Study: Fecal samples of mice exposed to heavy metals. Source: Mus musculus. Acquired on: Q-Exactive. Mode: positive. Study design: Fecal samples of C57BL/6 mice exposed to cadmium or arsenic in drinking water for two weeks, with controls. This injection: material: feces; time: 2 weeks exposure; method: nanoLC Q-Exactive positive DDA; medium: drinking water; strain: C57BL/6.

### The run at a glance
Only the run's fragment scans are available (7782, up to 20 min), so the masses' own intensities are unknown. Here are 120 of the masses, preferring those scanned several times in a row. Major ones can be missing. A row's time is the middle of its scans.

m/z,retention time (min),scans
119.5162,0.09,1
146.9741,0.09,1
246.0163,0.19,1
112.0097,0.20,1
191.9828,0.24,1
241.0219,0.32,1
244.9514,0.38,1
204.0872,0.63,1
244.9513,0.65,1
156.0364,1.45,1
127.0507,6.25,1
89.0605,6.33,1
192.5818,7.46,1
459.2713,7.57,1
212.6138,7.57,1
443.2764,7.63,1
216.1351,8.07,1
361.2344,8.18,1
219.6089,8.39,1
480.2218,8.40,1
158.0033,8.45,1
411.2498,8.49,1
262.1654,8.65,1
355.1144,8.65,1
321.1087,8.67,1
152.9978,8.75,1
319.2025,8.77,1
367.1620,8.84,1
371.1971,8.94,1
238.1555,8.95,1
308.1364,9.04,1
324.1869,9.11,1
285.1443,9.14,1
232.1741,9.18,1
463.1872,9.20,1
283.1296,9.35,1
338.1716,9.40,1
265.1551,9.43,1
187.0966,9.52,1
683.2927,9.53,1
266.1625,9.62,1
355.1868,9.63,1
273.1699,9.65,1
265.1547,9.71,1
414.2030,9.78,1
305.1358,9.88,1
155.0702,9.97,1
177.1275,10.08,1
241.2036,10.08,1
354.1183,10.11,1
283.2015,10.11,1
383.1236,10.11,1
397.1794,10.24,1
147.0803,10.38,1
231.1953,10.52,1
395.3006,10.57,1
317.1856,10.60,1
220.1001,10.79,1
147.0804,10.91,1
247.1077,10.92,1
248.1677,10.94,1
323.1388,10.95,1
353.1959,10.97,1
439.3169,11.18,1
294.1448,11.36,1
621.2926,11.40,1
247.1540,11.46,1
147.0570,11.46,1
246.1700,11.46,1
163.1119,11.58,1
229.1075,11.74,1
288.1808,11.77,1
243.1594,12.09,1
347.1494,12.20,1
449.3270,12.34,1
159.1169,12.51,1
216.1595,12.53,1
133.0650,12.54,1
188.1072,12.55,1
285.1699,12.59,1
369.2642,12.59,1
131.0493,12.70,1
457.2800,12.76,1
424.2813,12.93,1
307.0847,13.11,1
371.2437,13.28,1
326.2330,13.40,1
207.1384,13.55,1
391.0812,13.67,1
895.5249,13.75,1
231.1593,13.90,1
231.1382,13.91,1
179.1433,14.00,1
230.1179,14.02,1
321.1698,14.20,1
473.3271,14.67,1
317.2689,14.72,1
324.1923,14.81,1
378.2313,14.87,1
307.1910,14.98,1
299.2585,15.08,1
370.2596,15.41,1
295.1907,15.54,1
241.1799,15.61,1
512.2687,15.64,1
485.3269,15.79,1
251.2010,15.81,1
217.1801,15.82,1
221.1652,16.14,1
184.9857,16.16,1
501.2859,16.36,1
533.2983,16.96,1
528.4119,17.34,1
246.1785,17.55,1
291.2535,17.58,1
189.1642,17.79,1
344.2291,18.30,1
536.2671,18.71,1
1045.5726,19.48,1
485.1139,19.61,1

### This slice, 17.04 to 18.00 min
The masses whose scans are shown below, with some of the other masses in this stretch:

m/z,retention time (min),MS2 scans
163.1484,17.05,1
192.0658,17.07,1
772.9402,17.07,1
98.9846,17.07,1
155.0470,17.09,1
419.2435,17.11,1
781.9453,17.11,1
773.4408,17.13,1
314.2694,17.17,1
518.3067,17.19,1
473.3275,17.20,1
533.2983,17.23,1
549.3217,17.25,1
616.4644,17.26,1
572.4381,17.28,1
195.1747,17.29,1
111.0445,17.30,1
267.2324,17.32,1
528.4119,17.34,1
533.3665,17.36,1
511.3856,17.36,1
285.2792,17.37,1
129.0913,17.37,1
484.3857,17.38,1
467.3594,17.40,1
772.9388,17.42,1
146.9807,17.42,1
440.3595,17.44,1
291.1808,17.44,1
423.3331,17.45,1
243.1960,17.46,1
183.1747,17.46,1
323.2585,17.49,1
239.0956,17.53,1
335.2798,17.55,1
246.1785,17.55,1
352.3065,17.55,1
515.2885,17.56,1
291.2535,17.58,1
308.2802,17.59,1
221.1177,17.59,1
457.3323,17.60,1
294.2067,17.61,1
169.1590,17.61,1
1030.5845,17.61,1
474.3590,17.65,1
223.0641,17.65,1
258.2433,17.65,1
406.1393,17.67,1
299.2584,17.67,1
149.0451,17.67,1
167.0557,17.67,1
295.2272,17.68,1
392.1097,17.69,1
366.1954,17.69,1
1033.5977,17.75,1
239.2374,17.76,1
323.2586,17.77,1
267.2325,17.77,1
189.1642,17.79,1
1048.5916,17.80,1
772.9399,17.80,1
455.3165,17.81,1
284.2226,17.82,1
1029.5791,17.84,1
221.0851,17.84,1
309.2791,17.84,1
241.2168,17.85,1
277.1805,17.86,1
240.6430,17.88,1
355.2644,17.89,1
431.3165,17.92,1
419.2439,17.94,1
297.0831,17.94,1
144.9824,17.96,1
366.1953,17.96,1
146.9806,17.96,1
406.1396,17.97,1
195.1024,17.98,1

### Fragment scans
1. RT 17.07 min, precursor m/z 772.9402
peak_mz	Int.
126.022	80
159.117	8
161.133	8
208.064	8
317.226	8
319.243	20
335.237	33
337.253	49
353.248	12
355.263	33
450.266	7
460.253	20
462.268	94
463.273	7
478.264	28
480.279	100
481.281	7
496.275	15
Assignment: By mass alone: 161.133 C12H17+, 159.117 C12H15+.

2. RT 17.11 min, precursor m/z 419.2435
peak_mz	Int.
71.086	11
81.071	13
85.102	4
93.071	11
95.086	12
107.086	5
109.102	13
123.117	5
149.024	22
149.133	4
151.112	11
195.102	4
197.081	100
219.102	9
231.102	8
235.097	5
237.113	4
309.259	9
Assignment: The ion is C24H35O6+. Estimated probability 1.00. Class: Prenol lipids.
Annotated peaks: 71.086: C5H11+; 81.071: C6H9+; 93.071: C7H9+; 95.086: C7H11+; 107.086: C8H11+; 109.102: C8H13+; 123.117: C9H15+; 149.024: C8H5O3+; 151.112: C10H15O+; 195.102: C11H15O3+; 197.081: C10H13O4+; 219.102: C13H15O3+; 231.102: C14H15O3+; 235.097: C13H15O4+; 237.113: C13H17O4+

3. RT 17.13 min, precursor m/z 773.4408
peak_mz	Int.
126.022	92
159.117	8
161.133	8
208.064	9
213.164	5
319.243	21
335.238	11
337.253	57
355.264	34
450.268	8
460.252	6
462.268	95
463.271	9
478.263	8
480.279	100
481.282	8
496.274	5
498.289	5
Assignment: By mass alone: 161.133 C12H17+, 159.117 C12H15+.

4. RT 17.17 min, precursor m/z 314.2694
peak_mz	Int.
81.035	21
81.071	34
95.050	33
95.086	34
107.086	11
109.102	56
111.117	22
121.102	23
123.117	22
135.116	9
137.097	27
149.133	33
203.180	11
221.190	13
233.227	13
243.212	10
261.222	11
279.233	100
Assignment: Ion C18H36NO3+, likely [M+NH4]+ of C18H32O3; structure open. Estimated probability 0.97.
Annotated peaks: 81.035: C5H5O+; 81.071: C6H9+; 95.050: C6H7O+; 95.086: C7H11+; 107.086: C8H11+; 109.102: C8H13+; 111.117: C8H15+; 121.102: C9H13+; 123.117: C9H15+; 137.097: C9H13O+; 149.133: C11H17+; 203.180: C15H23+; 221.190: C15H25O+; 233.227: C17H29+; 243.212: C18H27+; 261.222: C18H29O+; 279.233: C18H31O2+

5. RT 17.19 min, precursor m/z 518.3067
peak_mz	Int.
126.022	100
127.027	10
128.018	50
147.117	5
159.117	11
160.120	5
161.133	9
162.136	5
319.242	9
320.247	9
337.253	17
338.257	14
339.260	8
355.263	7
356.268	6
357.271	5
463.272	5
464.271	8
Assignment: By mass alone: 161.133 C12H17+, 159.117 C12H15+, 147.117 C11H15+.

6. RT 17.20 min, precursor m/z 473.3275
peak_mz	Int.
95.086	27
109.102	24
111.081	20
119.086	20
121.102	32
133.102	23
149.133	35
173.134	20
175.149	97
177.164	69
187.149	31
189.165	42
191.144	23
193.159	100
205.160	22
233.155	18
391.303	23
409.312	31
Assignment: Ion C29H45O5+, likely [M+H]+ of C29H44O5; structure open. Estimated probability 0.96. Class: Prenol lipids.
Annotated peaks: 95.086: C7H11+; 109.102: C8H13+; 111.081: C7H11O+; 119.086: C9H11+; 121.102: C9H13+; 133.102: C10H13+; 149.133: C11H17+; 173.134: C13H17+; 175.149: C13H19+; 177.164: C13H21+; 187.149: C14H19+; 189.165: C14H21+; 191.144: C13H19O+; 193.159: C13H21O+; 205.160: C14H21O+; 233.155: C15H21O2+; 391.303: C28H39O+; 409.312: C28H41O2+

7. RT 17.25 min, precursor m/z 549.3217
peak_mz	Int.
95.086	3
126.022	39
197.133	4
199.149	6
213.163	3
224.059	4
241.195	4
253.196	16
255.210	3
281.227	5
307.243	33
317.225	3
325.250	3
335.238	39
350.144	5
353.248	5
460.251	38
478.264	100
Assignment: Ion C26H49N2O8S+, likely [M+NH4]+ of C26H45NO8S; structure open. Estimated probability 0.95. Class: Steroids and steroid derivatives.
Annotated peaks: 126.022: C2H8NO3S+; 199.149: C15H19+; 224.059: C7H14NO5S+; 253.196: C19H25+; 281.227: C21H29+; 460.251: C23H40O7S+•; 478.264: C26H40NO5S+
Ranked candidates for C26H45NO8S [M+NH4]+: CC(CC(O)C(=O)NCCS(=O)(=O)O)C1CCC2C3C(O)CC4CC(O)CCC4(C)C3CC(O)C12C: 0.27; CC(CC(O)C(=O)NCCS(=O)(=O)O)C1CC(O)C2C3C(O)CC4CC(O)CCC4(C)C3CCC12C: 0.06; something else: 0.67

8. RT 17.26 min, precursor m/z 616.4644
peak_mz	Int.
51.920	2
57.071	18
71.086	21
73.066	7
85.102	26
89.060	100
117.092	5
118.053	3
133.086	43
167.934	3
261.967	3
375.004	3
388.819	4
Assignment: Ion C30H66NO11+, likely [M+NH4]+ of C30H62O11; structure open. Estimated probability 0.96. Class: Organooxygen compounds.
Annotated peaks: 57.071: C4H9+; 71.086: C5H11+; 73.066: C4H9O+; 85.102: C6H13+; 89.060: C4H9O2+; 117.092: C6H13O2+; 133.086: C6H13O3+
Ranked candidates for C30H62O11 [M+NH4]+: CCCCCCCCCCOCCOCCOCCOCCOCCOCCOCCOCCOCCOCCO: 0.46; something else: 0.54

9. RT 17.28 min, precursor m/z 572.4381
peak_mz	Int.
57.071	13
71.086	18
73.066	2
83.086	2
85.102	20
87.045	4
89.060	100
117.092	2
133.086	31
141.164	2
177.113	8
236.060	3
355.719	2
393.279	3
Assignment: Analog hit: Polidocanol | CCCCCCCCCCCCOCCOCCOCCOCCOCCOCCOCCOCCOCCO | [M+NH4]+ | delta -28.0313 | -C2H4. Formula C28H58O10, [M+NH4]+. Likely change: C2H4 fewer (chain two carbons shorter). Treat the relationship as a lead only.
Annotated peaks: 57.071: C4H9+; 71.086: C5H11+; 73.066: C4H9O+; 83.086: C6H11+; 85.102: C6H13+; 87.045: C4H7O2+; 89.060: C4H9O2+; 117.092: C6H13O2+; 133.086: C6H13O3+; 141.164: C10H21+; 177.113: C8H17O4+

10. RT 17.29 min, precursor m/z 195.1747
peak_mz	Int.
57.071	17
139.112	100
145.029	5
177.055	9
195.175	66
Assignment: The ion is C13H23O+. Estimated probability 0.99.
Annotated peaks: 57.071: C4H9+; 139.112: C9H15O+; 195.175: precursor

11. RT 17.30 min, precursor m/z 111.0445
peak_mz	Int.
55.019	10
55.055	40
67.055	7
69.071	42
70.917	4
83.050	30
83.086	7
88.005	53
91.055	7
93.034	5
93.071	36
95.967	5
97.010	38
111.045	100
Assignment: Ion C6H7O2+, likely [M+H]+ of C6H6O2; structure open.

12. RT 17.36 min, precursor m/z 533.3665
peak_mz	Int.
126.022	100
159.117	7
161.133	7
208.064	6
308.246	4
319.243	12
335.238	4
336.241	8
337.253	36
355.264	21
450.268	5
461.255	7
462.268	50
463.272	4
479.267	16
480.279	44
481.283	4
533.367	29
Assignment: The ion is C26H54NaO9+. Another ion of the same compound would help confirm this. Much of the strong signal is not assigned to this ion.

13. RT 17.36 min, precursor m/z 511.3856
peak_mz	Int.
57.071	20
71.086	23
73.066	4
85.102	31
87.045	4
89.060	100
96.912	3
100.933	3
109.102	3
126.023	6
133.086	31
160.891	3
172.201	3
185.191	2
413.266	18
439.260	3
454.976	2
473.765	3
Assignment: Tentatively CCCCCCCCCCOCCOCCOCCOCCOCCOCCOCCOCCO or a related isomer (C26H54O9, [M+H]+). Estimated probability 0.52. Class: Organooxygen compounds.
Annotated peaks: 57.071: C4H9+; 71.086: C5H11+; 73.066: C4H9O+; 85.102: C6H13+; 87.045: C4H7O2+; 89.060: C4H9O2+; 133.086: C6H13O3+
Ranked candidates for C26H54O9 [M+H]+: CCCCCCCCCCOCCOCCOCCOCCOCCOCCOCCOCCO: 0.36; something else: 0.64

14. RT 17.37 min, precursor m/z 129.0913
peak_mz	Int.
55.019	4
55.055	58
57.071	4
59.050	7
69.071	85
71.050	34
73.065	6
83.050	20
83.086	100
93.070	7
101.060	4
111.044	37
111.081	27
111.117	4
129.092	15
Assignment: Ion C7H13O2+, likely [M+H]+ of C7H12O2; structure open. Estimated probability 0.90.
Annotated peaks: 55.055: C4H7+; 59.050: C3H7O+; 69.071: C5H9+; 71.050: C4H7O+; 73.065: C4H9O+; 83.050: C5H7O+; 83.086: C6H11+; 93.070: C7H9+; 111.081: C7H11O+; 129.092: precursor

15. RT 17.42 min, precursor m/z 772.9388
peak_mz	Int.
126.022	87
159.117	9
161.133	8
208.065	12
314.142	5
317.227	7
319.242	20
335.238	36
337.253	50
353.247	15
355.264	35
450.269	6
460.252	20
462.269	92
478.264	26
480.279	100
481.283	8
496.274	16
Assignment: By mass alone: 161.133 C12H17+, 159.117 C12H15+.

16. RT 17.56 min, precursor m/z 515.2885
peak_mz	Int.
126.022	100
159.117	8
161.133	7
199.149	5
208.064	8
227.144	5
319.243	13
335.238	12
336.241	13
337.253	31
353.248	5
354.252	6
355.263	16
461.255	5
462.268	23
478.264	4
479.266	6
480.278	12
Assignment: Tentatively 7-oxo-taurodeoxycholate, CC(CCC(=O)NCCS(=O)(=O)O)C1CCC2C3C(=O)CC4CC(O)CCC4(C)C3CC(O)C12C (C26H43NO7S, [M+H]+). Estimated probability 0.57. Class: Steroids and steroid derivatives. What was isolated is the M+1 isotope of that ion.

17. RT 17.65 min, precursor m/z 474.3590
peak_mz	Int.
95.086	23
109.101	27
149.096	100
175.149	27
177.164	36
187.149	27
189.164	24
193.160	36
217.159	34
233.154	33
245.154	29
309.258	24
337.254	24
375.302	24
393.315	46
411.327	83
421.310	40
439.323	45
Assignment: Ion C29H48NO4+, likely [M+NH4]+ of C29H44O4; structure open. Estimated probability 0.95.
Annotated peaks: 95.086: C7H11+; 109.101: C8H13+; 149.096: C10H13O+; 175.149: C13H19+; 177.164: C13H21+; 187.149: C14H19+; 189.164: C14H21+; 193.160: C13H21O+; 217.159: C15H21O+; 233.154: C15H21O2+; 245.154: C16H21O2+; 309.258: C23H33+; 411.327: C28H43O2+; 421.310: C29H41O2+; 439.323: C29H43O3+
Ranked candidates for C29H44O4 [M+NH4]+: CC(C)=CCCC1=C2C(CC3(C)C2CC(O)C2C4(C)CCC(O)C(C)C4CCC23C)OC1=O: 0.06; 30-Norhederagenin, C=C1CCC2(C(=O)O)CCC3(C)C(=CCC4C5(C)CCC(O)C(C)(CO)C5CCC43C)C2C1: 0.03; CC1CCCC2(C(=O)O)CCC3(C)C(=CCC4C5(C)CC(=O)C(O)C(C)(C)C5CCC43C)C12: 0.03; something else: 0.88

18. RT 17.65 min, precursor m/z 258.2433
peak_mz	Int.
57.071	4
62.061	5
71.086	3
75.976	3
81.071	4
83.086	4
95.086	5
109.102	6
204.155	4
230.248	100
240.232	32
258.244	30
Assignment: The ion is C15H32NO2+. Estimated probability 1.00.
Annotated peaks: 57.071: C4H9+; 62.061: C2H8NO+; 81.071: C6H9+; 83.086: C6H11+; 95.086: C7H11+; 109.102: C8H13+; 230.248: C14H32NO+; 240.232: C15H30NO+; 258.244: precursor

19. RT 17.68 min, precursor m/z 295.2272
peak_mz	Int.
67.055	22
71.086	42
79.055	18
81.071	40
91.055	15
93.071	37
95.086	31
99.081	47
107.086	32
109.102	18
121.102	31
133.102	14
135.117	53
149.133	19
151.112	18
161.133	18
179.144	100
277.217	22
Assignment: FA 18:3;O, C18H30O3, [M+H]+ (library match).
Annotated peaks: 67.055: C5H7+; 71.086: C5H11+; 79.055: C6H7+; 81.071: C6H9+; 91.055: C7H7+; 93.071: C7H9+; 95.086: C7H11+; 99.081: C6H11O+; 107.086: C8H11+; 109.102: C8H13+; 121.102: C9H13+; 133.102: C10H13+; 135.117: C10H15+; 149.133: C11H17+; 151.112: C10H15O+; 161.133: C12H17+; 179.144: C12H19O+; 277.217: C18H29O2+

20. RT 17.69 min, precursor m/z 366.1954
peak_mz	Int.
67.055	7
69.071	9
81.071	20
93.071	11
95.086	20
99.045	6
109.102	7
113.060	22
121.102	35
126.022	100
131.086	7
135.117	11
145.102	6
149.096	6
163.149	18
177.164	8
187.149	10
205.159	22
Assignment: Best ion formula, uncertain: C16H32NO6S+. Estimated probability 0.72.
Annotated peaks: 67.055: C5H7+; 69.071: C5H9+; 81.071: C6H9+; 93.071: C7H9+; 95.086: C7H11+; 99.045: C5H7O2+; 109.102: C8H13+; 113.060: C6H9O2+; 121.102: C9H13+; 126.022: C2H8NO3S+; 131.086: C10H11+; 135.117: C10H15+; 145.102: C11H13+; 149.096: C10H13O+; 163.149: C12H19+; 177.164: C13H21+; 187.149: C14H19+; 205.159: C14H21O+

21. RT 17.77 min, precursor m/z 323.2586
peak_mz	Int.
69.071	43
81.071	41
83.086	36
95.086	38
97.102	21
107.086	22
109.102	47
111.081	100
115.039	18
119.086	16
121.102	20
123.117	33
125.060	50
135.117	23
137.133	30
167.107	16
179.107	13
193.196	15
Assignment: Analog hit: FA 18:1 | [M+H-H2O]+ | delta +58.0055 | +C2H2O2. Ion formula C20H35O3+. The link is tentative.
Annotated peaks: 69.071: C5H9+; 81.071: C6H9+; 83.086: C6H11+; 95.086: C7H11+; 97.102: C7H13+; 107.086: C8H11+; 109.102: C8H13+; 111.081: C7H11O+; 115.039: C5H7O3+; 121.102: C9H13+; 123.117: C9H15+; 125.060: C7H9O2+; 135.117: C10H15+; 137.133: C10H17+; 167.107: C10H15O2+; 179.107: C11H15O2+

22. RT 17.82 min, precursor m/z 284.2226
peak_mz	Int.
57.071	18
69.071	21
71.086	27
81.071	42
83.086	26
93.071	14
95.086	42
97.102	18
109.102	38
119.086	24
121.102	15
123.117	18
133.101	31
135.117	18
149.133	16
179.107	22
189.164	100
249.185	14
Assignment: Ion C16H30NO3+, likely [M+NH4]+ of C16H26O3; structure open. Estimated probability 0.97.
Annotated peaks: 57.071: C4H9+; 69.071: C5H9+; 71.086: C5H11+; 81.071: C6H9+; 83.086: C6H11+; 93.071: C7H9+; 95.086: C7H11+; 97.102: C7H13+; 109.102: C8H13+; 119.086: C9H11+; 121.102: C9H13+; 123.117: C9H15+; 133.101: C10H13+; 135.117: C10H15+; 149.133: C11H17+; 189.164: C14H21+; 249.185: C16H25O2+

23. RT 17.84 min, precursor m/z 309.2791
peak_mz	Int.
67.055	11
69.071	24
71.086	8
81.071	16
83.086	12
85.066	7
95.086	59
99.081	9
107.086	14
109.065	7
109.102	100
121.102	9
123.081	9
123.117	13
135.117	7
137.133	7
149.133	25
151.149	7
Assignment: The ion is C20H37O2+. Estimated probability 1.00.
Annotated peaks: 67.055: C5H7+; 69.071: C5H9+; 71.086: C5H11+; 81.071: C6H9+; 83.086: C6H11+; 85.066: C5H9O+; 95.086: C7H11+; 99.081: C6H11O+; 107.086: C8H11+; 109.065: C7H9O+; 109.102: C8H13+; 121.102: C9H13+; 123.081: C8H11O+; 123.117: C9H15+; 135.117: C10H15+; 137.133: C10H17+; 149.133: C11H17+; 151.149: C11H19+

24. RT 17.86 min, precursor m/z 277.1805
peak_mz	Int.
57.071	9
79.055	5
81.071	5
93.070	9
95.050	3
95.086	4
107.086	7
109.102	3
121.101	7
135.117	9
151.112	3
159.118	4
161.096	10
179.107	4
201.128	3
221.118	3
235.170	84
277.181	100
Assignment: The ion is C17H25O3+. Estimated probability 1.00.
Annotated peaks: 57.071: C4H9+; 79.055: C6H7+; 81.071: C6H9+; 93.070: C7H9+; 95.086: C7H11+; 107.086: C8H11+; 121.101: C9H13+; 135.117: C10H15+; 159.118: C12H15+; 161.096: C11H13O+; 179.107: C11H15O2+; 235.170: C15H23O2+; 277.181: precursor

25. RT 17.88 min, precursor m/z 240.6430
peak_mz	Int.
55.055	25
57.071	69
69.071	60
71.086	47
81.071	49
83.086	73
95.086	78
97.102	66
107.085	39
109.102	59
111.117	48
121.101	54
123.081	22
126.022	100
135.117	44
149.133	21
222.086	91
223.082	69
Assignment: Unknown.

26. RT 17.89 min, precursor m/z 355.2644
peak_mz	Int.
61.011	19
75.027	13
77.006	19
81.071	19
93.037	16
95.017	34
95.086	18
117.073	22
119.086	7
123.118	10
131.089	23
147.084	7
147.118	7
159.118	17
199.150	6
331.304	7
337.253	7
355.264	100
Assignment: The ion is C24H35O2+. This scan alone may not settle the call.

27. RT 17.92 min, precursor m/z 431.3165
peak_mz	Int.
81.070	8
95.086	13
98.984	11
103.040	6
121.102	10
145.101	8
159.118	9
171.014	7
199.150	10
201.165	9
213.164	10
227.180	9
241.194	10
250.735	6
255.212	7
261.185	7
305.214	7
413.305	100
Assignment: The ion is C27H43O4+.

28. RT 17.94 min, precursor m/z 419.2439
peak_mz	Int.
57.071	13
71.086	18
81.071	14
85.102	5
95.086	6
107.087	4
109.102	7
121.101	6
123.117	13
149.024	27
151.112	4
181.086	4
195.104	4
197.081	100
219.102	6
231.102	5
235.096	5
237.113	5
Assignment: The ion is C24H35O6+. Estimated probability 1.00. Class: Prenol lipids.
Annotated peaks: 57.071: C4H9+; 71.086: C5H11+; 81.071: C6H9+; 85.102: C6H13+; 95.086: C7H11+; 107.087: C8H11+; 109.102: C8H13+; 121.101: C9H13+; 123.117: C9H15+; 149.024: C8H5O3+; 181.086: C10H13O3+; 197.081: C10H13O4+; 219.102: C13H15O3+; 231.102: C14H15O3+; 237.113: C13H17O4+

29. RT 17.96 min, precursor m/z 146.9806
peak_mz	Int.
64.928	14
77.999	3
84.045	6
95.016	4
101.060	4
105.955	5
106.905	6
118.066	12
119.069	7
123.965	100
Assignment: Reads as inorganic or metal-containing ion. Estimated probability 0.80.

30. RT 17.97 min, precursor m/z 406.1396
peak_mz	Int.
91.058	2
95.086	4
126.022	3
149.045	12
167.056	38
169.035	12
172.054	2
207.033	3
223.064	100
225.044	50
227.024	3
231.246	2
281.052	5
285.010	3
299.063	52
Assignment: Reads as siloxane background ion. Estimated probability 0.95.

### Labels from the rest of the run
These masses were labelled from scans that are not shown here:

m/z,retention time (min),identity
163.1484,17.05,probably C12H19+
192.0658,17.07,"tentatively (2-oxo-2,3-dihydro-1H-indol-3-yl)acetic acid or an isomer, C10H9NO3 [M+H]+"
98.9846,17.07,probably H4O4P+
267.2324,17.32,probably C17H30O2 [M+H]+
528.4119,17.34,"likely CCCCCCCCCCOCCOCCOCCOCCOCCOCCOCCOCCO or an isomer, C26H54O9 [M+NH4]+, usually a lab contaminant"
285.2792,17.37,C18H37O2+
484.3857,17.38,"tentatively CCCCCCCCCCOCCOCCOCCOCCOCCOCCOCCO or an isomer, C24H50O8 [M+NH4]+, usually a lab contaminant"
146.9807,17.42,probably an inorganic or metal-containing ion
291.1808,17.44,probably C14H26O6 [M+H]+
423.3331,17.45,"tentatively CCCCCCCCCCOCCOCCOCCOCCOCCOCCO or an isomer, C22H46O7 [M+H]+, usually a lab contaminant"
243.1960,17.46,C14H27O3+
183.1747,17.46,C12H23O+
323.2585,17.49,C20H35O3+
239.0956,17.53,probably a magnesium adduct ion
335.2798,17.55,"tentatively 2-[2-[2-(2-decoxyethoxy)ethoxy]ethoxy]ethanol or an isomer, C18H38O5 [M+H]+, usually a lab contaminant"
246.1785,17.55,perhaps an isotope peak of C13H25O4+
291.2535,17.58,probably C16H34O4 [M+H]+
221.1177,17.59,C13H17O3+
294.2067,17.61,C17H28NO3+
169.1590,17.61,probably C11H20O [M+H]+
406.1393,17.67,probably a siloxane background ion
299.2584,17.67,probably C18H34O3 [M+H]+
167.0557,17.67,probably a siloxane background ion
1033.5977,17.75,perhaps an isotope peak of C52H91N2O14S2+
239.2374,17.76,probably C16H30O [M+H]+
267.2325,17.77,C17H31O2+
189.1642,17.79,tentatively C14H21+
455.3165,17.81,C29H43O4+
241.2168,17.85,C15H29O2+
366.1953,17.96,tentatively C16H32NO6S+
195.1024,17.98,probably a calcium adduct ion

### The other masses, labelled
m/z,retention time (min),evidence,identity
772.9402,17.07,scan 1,not assigned
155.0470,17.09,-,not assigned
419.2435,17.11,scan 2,C24H35O6+
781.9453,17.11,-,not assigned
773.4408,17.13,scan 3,not assigned
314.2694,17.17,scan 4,probably C18H32O3 [M+NH4]+
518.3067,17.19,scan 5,not assigned
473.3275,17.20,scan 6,probably C29H44O5 [M+H]+
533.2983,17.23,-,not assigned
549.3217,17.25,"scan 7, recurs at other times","probably C26H45NO8S [M+NH4]+ (perhaps background, or a peak's tail)"
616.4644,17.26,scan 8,"probably C30H62O11 [M+NH4]+, in a PEG-type series, so probably a contaminant"
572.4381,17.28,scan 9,"probably C28H58O10 [M+NH4]+, in a PEG-type series, so probably a contaminant"
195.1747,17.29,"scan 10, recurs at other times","C13H23O+ (perhaps background, or a peak's tail)"
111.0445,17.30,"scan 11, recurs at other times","probably C6H6O2 [M+H]+ (perhaps background, or a peak's tail)"
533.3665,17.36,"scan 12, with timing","probably [M+Na]+ of the molecule that gives 528.4119 (likely CCCCCCCCCCOCCOCCOCCOCCOCCOCCOCCOCCO or an isomer), usually a lab contaminant"
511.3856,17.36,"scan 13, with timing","probably [M+H]+ of the molecule that gives 528.4119 (likely CCCCCCCCCCOCCOCCOCCOCCOCCOCCOCCOCCO or an isomer), usually a lab contaminant"
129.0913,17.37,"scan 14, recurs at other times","probably C7H12O2 [M+H]+ (perhaps background, or a peak's tail)"
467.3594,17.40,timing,"probably [M+H]+ of the molecule that gives 484.3857 (tentatively CCCCCCCCCCOCCOCCOCCOCCOCCOCCOCCO or an isomer), usually a lab contaminant"
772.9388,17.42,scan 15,not assigned
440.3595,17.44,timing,"probably [M+NH4]+ of the molecule that gives 423.3331 (tentatively CCCCCCCCCCOCCOCCOCCOCCOCCOCCO or an isomer), usually a lab contaminant"
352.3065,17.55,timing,"probably [M+NH4]+ of the molecule that gives 335.2798 (C18H38O5), usually a lab contaminant"
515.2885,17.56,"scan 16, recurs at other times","perhaps an isotope peak of C26H44NO7S+ (perhaps background, or a peak's tail)"
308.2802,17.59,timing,probably [M+NH4]+ of the molecule that gives 291.2535 (C16H34O4)
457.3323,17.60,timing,probably [M+H]+ of the molecule that gives 474.3590 (C29H44O4)
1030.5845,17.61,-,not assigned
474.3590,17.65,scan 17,probably C29H44O4 [M+NH4]+
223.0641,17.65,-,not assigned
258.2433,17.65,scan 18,C15H32NO2+
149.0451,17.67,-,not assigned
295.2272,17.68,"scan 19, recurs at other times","putatively FA 18:3;O, C18H30O3 [M+H]+ (perhaps background, or a peak's tail)"
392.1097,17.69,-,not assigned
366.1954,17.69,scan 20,tentatively C16H32NO6S+
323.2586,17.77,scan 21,C20H35O3+
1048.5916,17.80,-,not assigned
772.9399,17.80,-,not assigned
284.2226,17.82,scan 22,probably C16H26O3 [M+NH4]+
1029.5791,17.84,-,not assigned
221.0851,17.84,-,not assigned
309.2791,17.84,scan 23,C20H37O2+
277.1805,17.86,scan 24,C17H25O3+
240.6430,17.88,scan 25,not assigned
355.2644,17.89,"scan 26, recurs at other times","probably C24H35O2+ (perhaps background, or a peak's tail)"
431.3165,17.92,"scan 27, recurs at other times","probably C27H43O4+ (perhaps background, or a peak's tail)"
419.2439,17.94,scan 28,C24H35O6+
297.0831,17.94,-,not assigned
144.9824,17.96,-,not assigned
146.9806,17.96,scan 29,probably an inorganic or metal-containing ion
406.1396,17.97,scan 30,probably a siloxane background ion

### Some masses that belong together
- At 17.34 min, 3 masses probably come from one molecule, likely CCCCCCCCCCOCCOCCOCCOCCOCCOCCOCCOCCO or an isomer (C26H54O9), usually a lab contaminant: 528.4119 [M+NH4]+, 511.3856 [M+H]+ and 533.3665 [M+Na]+.
- At 17.38 min, 2 masses probably come from one molecule, tentatively CCCCCCCCCCOCCOCCOCCOCCOCCOCCOCCO or an isomer (C24H50O8), usually a lab contaminant: 484.3857 [M+NH4]+ and 467.3594 [M+H]+.
- At 17.45 min, 2 masses probably come from one molecule, tentatively CCCCCCCCCCOCCOCCOCCOCCOCCOCCO or an isomer (C22H46O7), usually a lab contaminant: 423.3331 [M+H]+ and 440.3595 [M+NH4]+.
- At 17.55 min, 2 masses probably come from one molecule, tentatively 2-[2-[2-(2-decoxyethoxy)ethoxy]ethoxy]ethanol or an isomer (C18H38O5), usually a lab contaminant: 335.2798 [M+H]+ and 352.3065 [M+NH4]+.
- At 17.58 min, 2 masses probably come from one molecule, C16H34O4: 291.2535 [M+H]+ and 308.2802 [M+NH4]+.
- At 17.65 min, 2 masses probably come from one molecule, C29H44O4: 474.3590 [M+NH4]+ and 457.3323 [M+H]+.